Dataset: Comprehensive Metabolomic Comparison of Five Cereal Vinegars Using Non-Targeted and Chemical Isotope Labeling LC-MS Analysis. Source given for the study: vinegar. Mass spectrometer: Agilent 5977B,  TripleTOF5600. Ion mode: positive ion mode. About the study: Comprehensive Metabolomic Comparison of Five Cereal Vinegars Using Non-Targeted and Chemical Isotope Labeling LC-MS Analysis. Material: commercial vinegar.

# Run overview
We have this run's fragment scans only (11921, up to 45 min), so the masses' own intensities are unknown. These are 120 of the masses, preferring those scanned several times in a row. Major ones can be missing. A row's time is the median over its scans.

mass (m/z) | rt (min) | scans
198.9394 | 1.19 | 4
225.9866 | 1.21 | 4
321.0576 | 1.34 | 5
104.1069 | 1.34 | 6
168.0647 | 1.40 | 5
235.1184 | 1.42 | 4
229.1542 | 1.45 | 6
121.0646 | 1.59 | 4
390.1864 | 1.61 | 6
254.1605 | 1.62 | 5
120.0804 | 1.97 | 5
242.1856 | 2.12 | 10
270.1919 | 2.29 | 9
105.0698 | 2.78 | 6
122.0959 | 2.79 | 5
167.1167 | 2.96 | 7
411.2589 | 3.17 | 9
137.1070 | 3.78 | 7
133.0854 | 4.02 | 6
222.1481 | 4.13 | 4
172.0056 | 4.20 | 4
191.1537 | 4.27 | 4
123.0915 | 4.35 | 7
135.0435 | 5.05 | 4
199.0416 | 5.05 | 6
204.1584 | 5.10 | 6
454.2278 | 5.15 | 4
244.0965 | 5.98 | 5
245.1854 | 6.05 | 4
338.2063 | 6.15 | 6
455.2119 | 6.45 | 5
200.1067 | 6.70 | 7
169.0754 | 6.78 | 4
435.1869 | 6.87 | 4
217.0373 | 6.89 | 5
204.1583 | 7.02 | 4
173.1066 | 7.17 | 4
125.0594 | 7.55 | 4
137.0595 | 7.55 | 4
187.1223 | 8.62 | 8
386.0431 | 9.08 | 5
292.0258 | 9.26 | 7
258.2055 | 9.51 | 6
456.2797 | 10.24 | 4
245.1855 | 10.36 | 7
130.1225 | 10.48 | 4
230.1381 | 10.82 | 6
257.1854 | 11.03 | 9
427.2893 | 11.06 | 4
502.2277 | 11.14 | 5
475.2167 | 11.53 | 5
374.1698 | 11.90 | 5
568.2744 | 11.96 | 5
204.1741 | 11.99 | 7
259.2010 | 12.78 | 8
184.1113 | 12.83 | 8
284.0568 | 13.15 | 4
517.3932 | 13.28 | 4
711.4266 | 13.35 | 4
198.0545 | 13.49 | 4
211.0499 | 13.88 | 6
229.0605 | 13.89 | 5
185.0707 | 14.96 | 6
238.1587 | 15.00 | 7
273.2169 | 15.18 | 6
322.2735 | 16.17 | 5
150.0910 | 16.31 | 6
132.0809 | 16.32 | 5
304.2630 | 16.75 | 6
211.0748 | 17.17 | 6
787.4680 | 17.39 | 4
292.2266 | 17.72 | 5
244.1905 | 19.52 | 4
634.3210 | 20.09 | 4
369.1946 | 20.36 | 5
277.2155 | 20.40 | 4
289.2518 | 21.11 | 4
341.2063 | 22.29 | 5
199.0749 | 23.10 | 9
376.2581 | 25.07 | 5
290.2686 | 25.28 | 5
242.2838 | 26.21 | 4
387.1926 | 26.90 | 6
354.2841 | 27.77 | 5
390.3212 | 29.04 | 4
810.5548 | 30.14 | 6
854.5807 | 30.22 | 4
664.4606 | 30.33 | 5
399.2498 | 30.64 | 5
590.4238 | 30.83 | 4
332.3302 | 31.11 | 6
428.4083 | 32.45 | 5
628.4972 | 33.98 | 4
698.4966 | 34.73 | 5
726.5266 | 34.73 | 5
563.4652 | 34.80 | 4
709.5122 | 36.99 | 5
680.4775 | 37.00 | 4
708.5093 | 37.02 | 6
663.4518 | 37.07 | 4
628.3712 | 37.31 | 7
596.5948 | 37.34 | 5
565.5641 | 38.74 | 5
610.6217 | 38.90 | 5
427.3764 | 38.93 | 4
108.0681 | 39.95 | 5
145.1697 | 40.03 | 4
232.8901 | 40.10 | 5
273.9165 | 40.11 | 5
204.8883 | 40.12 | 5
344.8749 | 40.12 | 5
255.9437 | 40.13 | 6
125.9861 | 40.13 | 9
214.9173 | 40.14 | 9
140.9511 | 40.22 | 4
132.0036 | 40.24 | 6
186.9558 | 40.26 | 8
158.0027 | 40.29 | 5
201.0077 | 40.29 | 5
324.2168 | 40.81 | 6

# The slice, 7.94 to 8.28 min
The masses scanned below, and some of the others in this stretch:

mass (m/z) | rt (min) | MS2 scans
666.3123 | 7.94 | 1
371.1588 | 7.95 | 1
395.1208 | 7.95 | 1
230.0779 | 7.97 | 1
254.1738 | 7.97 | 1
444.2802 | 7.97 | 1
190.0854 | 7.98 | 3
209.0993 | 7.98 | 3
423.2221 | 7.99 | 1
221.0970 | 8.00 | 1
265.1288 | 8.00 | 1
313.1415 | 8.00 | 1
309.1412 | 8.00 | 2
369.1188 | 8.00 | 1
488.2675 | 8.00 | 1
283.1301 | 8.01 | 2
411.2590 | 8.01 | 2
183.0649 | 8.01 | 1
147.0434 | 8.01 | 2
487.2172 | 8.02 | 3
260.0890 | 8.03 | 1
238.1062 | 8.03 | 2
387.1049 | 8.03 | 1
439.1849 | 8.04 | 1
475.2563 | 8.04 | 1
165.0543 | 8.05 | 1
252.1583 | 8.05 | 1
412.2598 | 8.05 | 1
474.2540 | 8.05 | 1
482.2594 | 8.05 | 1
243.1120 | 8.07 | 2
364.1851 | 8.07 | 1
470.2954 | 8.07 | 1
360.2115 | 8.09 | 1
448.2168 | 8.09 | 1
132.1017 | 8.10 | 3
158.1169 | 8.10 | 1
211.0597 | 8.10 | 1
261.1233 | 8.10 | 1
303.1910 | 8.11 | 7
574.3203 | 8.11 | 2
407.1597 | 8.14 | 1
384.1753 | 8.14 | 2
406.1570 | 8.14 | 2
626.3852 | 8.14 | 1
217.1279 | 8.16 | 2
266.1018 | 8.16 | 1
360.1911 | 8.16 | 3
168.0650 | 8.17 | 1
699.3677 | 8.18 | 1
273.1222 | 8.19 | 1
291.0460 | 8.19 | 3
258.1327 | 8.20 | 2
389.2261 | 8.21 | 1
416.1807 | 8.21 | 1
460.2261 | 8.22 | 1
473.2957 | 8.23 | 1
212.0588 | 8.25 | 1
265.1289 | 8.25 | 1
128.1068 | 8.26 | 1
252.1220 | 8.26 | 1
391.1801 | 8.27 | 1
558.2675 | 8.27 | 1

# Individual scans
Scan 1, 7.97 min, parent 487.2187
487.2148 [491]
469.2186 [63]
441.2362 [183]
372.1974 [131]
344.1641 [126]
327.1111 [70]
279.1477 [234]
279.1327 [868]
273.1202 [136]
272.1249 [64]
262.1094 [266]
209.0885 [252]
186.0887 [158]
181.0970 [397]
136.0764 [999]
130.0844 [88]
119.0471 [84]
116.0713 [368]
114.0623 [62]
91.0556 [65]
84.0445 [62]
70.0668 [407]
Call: C24H31N4O7+; most likely C24H30N4O7 as [M+H]+. No structure assigned. Estimated probability 0.95.
Annotated peaks: 84.0445 C4H6NO+; 116.0713 C5H10NO2+; 136.0764 C8H10NO+; 181.0970 C9H13N2O2+; 209.0885 C5H13N4O5+; 272.1249 C11H18N3O5+; 273.1202 C10H17N4O5+; 279.1327 C14H19N2O4+; 279.1477 C18H19N2O+; 344.1641 C23H22NO2+; 372.1974 C23H24N4O+•; 487.2148 precursor
Ranked candidates for C24H30N4O7 [M+H]+: O=C1CCC(C(=O)N2CCCC2C(=O)NC(Cc2ccc(O)cc2)C(=O)N2CCCC2C(=O)O)N1 (in silico), p=14%; other, p=86%

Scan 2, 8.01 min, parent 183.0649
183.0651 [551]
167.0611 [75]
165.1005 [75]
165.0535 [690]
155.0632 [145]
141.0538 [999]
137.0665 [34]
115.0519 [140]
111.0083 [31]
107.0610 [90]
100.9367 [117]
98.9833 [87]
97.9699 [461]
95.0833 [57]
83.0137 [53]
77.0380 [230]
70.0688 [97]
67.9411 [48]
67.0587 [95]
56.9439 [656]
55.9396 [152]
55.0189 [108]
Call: C9H11O4+; most likely C9H10O4 as [M+H]+. No structure assigned.

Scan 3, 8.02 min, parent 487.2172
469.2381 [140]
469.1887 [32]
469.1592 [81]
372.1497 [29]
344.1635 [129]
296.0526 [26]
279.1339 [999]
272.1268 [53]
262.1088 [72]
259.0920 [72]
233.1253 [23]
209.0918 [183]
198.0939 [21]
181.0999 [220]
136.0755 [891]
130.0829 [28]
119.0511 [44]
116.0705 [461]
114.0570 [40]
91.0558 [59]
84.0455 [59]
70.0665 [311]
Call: C24H31N4O7+; most likely C24H30N4O7 as [M+H]+. No structure assigned. Estimated probability 0.98. Class: Polypeptides.
Annotated peaks: 84.0455 C4H6NO+; 116.0705 C5H10NO2+; 136.0755 C8H10NO+; 209.0918 C10H13N2O3+; 259.0920 C10H15N2O6+; 262.1088 C14H16NO4+; 279.1339 C14H19N2O4+
Ranked candidates for C24H30N4O7 [M+H]+: O=C1CCC(C(=O)N2CCCC2C(=O)NC(Cc2ccc(O)cc2)C(=O)N2CCCC2C(=O)O)N1 (in silico), p=14%; other, p=86%

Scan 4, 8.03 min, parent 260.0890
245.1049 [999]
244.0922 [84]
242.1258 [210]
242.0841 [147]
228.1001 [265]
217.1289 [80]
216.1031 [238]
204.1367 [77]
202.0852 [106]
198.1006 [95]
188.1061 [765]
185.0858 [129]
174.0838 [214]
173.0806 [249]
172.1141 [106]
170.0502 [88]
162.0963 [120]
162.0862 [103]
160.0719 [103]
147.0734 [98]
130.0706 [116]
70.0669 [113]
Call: Ion formula probably C12H15NNaO4+.

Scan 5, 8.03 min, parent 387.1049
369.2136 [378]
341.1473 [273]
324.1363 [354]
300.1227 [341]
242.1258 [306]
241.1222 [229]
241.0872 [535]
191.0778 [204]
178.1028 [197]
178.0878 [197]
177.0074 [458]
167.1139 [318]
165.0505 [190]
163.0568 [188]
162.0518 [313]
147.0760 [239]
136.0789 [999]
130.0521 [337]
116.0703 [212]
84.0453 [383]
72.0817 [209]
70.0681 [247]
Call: Fragments with one fitting formula: 147.0760 C5H11N2O3+, 116.0703 C5H10NO2+, 84.0453 C4H6NO+, 72.0817 C4H10N+. Possible markers: 84.0453 (glutamate or glutamine fragment).

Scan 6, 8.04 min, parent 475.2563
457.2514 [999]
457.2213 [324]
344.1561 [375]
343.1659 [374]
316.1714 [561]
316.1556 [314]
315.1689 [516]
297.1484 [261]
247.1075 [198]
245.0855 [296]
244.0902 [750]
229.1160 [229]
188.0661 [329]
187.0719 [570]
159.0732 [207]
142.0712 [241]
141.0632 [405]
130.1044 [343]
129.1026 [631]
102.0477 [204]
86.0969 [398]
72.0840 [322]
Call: C20H36N5O8+; most likely C20H35N5O8 as [M+H]+. No structure assigned. The selected precursor is its M+1 isotope peak. Estimated probability 0.80.

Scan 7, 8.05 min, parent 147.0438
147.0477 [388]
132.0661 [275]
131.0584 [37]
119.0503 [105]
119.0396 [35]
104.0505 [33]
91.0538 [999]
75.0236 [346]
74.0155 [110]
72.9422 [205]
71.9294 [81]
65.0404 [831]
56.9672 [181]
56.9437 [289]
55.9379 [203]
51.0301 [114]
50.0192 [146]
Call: Ion formula probably C9H7O2+. This spectrum alone may not be enough to confirm it. Much of the strong signal is not assigned to this ion.

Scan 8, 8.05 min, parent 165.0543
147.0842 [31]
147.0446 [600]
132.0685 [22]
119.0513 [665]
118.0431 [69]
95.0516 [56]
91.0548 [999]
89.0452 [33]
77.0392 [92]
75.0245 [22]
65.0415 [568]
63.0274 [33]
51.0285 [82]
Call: Ion formula probably C9H9O3+. Possibly formed in the source. Estimated probability 0.90.
Annotated peaks: 77.0392 C6H5+ (loss of C3H4O3); 91.0548 C7H7+ (loss of C2H2O3); 147.0446 C9H7O2+ (loss of H2O)

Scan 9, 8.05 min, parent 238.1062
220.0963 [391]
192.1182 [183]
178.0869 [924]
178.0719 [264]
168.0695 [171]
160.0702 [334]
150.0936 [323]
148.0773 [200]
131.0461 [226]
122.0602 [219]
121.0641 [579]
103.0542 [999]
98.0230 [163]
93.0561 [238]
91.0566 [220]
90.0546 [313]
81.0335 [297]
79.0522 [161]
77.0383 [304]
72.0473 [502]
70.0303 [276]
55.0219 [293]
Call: C12H16NO4+; most likely C12H15NO4 as [M+H]+. No structure assigned. Estimated probability 0.82.
Annotated peaks: 77.0383 C6H5+; 81.0335 C5H5O+; 90.0546 C3H8NO2+; 98.0230 C4H4NO2+; 103.0542 C8H7+; 121.0641 C8H9O+; 122.0602 C7H8NO+; 178.0869 C10H12NO2+ (loss of C2H4O2); 220.0963 C12H14NO3+ (loss of H2O)

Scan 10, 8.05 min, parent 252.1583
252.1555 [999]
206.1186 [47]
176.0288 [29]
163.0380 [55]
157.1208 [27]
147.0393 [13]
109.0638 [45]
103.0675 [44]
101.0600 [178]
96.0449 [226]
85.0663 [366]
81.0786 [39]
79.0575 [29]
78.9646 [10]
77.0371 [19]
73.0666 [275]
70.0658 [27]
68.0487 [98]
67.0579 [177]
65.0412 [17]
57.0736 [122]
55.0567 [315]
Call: Losses from the precursor: C2H6O to 206.1186. Fragments with one fitting formula: 96.0449 C5H6NO+, 70.0658 C4H8N+.

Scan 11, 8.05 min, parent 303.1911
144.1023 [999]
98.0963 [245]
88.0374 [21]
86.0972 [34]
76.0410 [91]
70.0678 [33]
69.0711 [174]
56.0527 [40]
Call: C14H27N2O5+; most likely C14H26N2O5 as [M+H]+. No structure assigned. Estimated probability 0.93. Class: Carboxylic acids and derivatives.
Annotated peaks: 98.0963 C6H12N+; 144.1023 C7H14NO2+

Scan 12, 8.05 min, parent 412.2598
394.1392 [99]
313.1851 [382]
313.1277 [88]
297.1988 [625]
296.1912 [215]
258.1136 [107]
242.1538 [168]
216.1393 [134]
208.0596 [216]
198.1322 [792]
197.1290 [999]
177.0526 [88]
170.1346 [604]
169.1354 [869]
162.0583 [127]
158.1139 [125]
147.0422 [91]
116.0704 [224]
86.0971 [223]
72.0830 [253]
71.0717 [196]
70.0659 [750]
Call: Fragments with one fitting formula: 116.0704 C5H10NO2+, 86.0971 C5H12N+, 70.0659 C4H8N+. Possible markers: 86.0971 (leucine or isoleucine immonium), 70.0659 (proline immonium).

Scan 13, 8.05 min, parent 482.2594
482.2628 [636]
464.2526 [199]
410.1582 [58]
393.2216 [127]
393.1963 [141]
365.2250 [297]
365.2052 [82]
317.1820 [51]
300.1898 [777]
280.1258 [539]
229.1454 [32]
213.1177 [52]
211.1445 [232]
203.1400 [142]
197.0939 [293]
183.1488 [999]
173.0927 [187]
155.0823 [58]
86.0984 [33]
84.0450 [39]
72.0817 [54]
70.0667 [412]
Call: Ion formula probably C22H36N5O7+. Estimated probability 0.62.
Annotated peaks: 72.0817 C4H10N+; 155.0823 C7H11N2O2+; 173.0927 C7H13N2O3+; 183.1488 C10H19N2O+; 197.0939 C12H11N3+•; 203.1400 C9H19N2O3+; 211.1445 C11H19N2O2+; 280.1258 C8H18N5O6+; 317.1820 C13H25N4O5+; 464.2526 C22H34N5O6+ (loss of H2O); 482.2628 precursor

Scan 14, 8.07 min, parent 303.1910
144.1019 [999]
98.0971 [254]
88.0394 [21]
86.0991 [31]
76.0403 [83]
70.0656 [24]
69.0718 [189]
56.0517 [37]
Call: C14H27N2O5+; most likely C14H26N2O5 as [M+H]+. No structure assigned. Estimated probability 0.93.
Annotated peaks: 76.0403 C2H6NO2+; 98.0971 C6H12N+; 144.1019 C7H14NO2+

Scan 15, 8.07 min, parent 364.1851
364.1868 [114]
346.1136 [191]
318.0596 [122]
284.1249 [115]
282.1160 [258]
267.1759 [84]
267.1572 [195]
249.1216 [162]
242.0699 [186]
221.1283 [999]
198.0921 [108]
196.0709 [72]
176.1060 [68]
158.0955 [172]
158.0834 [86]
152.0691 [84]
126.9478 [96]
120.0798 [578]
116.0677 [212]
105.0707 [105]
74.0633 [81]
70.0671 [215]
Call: Ion formula probably C18H26N3O5+. Estimated probability 0.57.
Annotated peaks: 105.0707 C8H9+; 120.0798 C8H10N+; 158.0955 C11H12N+; 176.1060 C11H14NO+; 196.0709 C8H10N3O3+; 198.0921 C13H12NO+; 221.1283 C12H17N2O2+; 267.1572 C13H21N3O3+•; 284.1249 C12H18N3O5+ (loss of C6H8); 364.1868 precursor
Ranked candidates for C18H25N3O5 [M+H]+: Thr-Phe-Pro, CC(O)C(N)C(=O)NC(Cc1ccccc1)C(=O)N1CCCC1C(=O)O, p=20%; Phe-Thr-Pro, CC(O)C(NC(=O)C(N)Cc1ccccc1)C(=O)N1CCCC1C(=O)O, p=10%; other, p=70%

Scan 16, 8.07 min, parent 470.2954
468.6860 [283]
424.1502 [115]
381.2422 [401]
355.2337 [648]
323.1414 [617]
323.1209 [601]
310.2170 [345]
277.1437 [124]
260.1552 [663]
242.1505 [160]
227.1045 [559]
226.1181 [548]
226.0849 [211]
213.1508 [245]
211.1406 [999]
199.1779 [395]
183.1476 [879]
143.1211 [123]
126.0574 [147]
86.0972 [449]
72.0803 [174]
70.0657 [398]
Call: Ion formula probably C22H40N5O6+. Estimated probability 0.59.
Annotated peaks: 70.0657 C4H8N+; 72.0803 C4H10N+; 86.0972 C5H12N+; 211.1406 C6H19N4O4+; 213.1508 C15H19N+•; 226.1181 C10H16N3O3+; 227.1045 C13H13N3O+•; 242.1505 C11H20N3O3+; 277.1437 C16H21O4+; 355.2337 C17H31N4O4+

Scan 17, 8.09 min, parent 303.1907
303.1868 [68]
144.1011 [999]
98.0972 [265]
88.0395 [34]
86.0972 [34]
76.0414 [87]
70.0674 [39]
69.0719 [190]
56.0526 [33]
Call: C14H27N2O5+; most likely C14H26N2O5 as [M+H]+. No structure assigned. Estimated probability 0.93.
Annotated peaks: 98.0972 C6H12N+; 144.1011 C7H14NO2+

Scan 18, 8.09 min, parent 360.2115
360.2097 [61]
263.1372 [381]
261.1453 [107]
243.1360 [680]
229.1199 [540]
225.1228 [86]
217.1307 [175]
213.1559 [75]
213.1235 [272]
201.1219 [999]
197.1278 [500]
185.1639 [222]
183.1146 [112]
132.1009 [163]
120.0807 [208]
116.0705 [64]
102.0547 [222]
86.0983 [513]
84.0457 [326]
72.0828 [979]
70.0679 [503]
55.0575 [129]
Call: The ion is C16H30N3O6+.

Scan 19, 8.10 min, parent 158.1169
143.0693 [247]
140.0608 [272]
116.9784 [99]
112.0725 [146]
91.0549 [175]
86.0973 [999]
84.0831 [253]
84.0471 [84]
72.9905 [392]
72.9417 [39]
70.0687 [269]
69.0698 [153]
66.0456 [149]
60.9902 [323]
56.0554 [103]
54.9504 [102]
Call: The ion is C8H16NO2+. Much of the strong signal is not assigned to this ion.

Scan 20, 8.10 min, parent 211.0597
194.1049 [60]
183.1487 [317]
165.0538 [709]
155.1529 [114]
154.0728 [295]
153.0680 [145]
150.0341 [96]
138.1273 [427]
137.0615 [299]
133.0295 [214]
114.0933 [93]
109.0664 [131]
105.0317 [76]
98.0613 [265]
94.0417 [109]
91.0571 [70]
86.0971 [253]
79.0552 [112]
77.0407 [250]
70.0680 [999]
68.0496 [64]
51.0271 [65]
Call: Losses from the precursor: CH2O2 to 165.0538. Fragments with one fitting formula: 79.0552 C6H7+, 68.0496 C4H6N+.

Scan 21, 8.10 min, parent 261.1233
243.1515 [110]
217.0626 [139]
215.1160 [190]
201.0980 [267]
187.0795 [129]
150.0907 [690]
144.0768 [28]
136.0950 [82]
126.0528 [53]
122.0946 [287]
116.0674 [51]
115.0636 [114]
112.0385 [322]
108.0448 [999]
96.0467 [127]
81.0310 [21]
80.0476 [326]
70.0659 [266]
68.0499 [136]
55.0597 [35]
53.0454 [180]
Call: Fragments with one fitting formula: 70.0659 C4H8N+, 68.0499 C4H6N+. Possible markers: 70.0659 (proline immonium).

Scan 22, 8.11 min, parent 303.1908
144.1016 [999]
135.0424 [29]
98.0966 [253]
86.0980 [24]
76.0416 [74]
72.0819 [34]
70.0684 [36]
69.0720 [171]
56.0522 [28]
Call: C14H27N2O5+; most likely C14H26N2O5 as [M+H]+. No structure assigned. Estimated probability 0.93. Class: Carboxylic acids and derivatives.
Annotated peaks: 98.0966 C6H12N+; 144.1016 C7H14NO2+

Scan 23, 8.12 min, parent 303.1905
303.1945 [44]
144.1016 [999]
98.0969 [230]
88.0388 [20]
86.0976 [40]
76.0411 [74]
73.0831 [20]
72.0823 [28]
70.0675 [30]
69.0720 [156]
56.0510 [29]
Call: C14H27N2O5+; most likely C14H26N2O5 as [M+H]+. No structure assigned. Estimated probability 0.93.
Annotated peaks: 86.0976 C5H12N+; 98.0969 C6H12N+; 144.1016 C7H14NO2+; 303.1945 precursor

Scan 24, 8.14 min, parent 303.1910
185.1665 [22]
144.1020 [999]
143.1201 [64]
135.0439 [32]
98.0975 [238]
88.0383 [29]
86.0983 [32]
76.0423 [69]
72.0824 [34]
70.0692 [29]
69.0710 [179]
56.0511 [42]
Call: C14H27N2O5+; most likely C14H26N2O5 as [M+H]+. No structure assigned. Estimated probability 0.92.
Annotated peaks: 69.0710 C5H9+; 98.0975 C6H12N+; 144.1020 C7H14NO2+

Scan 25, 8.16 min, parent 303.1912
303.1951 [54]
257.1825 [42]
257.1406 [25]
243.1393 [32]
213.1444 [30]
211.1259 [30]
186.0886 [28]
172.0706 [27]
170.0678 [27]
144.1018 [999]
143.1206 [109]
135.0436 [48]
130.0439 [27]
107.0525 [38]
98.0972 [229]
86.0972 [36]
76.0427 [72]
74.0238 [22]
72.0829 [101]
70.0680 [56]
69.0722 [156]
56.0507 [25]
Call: Formula candidates: C14H27N2O5+, score 0.33. Fragments with one fitting formula: 98.0972 C6H12N+.

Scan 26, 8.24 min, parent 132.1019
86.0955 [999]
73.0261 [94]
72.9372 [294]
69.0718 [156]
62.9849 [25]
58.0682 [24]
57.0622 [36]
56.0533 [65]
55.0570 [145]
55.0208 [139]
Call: [M+H]+ of C6H13NO2; probably Isoleucine, CCC(C)C(N)C(=O)O or a near isomer. A better scan would help confirm this. Estimated probability 0.77.
Annotated peaks: 86.0955 C5H12N+ (loss of CH2O2)

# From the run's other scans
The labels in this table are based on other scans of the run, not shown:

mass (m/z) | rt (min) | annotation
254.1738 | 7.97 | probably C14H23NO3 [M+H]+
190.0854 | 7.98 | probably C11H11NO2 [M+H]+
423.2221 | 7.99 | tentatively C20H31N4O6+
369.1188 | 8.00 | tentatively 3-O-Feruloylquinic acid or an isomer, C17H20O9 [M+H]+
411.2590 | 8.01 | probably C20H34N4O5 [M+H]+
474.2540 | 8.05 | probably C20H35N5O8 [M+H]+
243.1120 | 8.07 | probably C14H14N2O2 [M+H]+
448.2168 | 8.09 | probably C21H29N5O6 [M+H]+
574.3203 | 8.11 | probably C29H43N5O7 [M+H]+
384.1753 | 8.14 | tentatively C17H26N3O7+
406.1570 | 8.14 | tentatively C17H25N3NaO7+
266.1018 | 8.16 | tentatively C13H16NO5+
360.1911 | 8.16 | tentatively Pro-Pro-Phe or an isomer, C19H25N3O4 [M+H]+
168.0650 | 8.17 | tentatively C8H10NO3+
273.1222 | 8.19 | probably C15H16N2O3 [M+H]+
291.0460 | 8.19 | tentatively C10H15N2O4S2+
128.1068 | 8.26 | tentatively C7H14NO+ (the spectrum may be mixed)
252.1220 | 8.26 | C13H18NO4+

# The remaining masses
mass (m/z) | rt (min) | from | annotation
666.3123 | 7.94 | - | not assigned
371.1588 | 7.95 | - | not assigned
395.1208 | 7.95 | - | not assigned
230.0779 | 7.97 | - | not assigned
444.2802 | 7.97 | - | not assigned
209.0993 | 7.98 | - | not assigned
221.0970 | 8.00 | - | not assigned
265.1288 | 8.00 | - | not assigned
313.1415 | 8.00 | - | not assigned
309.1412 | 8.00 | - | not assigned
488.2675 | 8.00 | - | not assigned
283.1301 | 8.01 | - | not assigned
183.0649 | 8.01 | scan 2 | probably C9H10O4 [M+H]+
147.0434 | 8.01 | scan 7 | tentatively C9H7O2+ (the spectrum may be mixed)
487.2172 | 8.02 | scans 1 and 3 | probably C24H30N4O7 [M+H]+
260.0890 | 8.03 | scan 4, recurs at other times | tentatively C12H15NNaO4+ (perhaps background, or a peak's tail)
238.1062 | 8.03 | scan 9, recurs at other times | probably C12H15NO4 [M+H]+ (perhaps background, or a peak's tail)
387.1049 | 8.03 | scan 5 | not assigned
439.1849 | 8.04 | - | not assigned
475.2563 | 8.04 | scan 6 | perhaps an isotope peak of C20H36N5O8+
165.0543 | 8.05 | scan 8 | tentatively C9H9O3+
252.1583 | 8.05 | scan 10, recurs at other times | not assigned (perhaps background, or a peak's tail)
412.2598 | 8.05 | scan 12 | not assigned
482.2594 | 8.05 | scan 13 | tentatively C22H36N5O7+
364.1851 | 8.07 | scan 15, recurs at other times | tentatively C18H26N3O5+ (perhaps background, or a peak's tail)
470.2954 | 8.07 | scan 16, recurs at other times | tentatively C22H40N5O6+ (perhaps background, or a peak's tail)
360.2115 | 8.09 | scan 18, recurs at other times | probably C16H30N3O6+ (perhaps background, or a peak's tail)
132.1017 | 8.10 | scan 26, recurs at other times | likely Isoleucine or an isomer, C6H13NO2 [M+H]+ (perhaps background, or a peak's tail)
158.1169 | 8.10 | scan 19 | probably C8H16NO2+ (the spectrum may be mixed)
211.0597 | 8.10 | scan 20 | not assigned
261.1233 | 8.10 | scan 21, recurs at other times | not assigned (perhaps background, or a peak's tail)
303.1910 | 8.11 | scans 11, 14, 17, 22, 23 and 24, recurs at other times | probably C14H26N2O5 [M+H]+ (perhaps background, or a peak's tail)
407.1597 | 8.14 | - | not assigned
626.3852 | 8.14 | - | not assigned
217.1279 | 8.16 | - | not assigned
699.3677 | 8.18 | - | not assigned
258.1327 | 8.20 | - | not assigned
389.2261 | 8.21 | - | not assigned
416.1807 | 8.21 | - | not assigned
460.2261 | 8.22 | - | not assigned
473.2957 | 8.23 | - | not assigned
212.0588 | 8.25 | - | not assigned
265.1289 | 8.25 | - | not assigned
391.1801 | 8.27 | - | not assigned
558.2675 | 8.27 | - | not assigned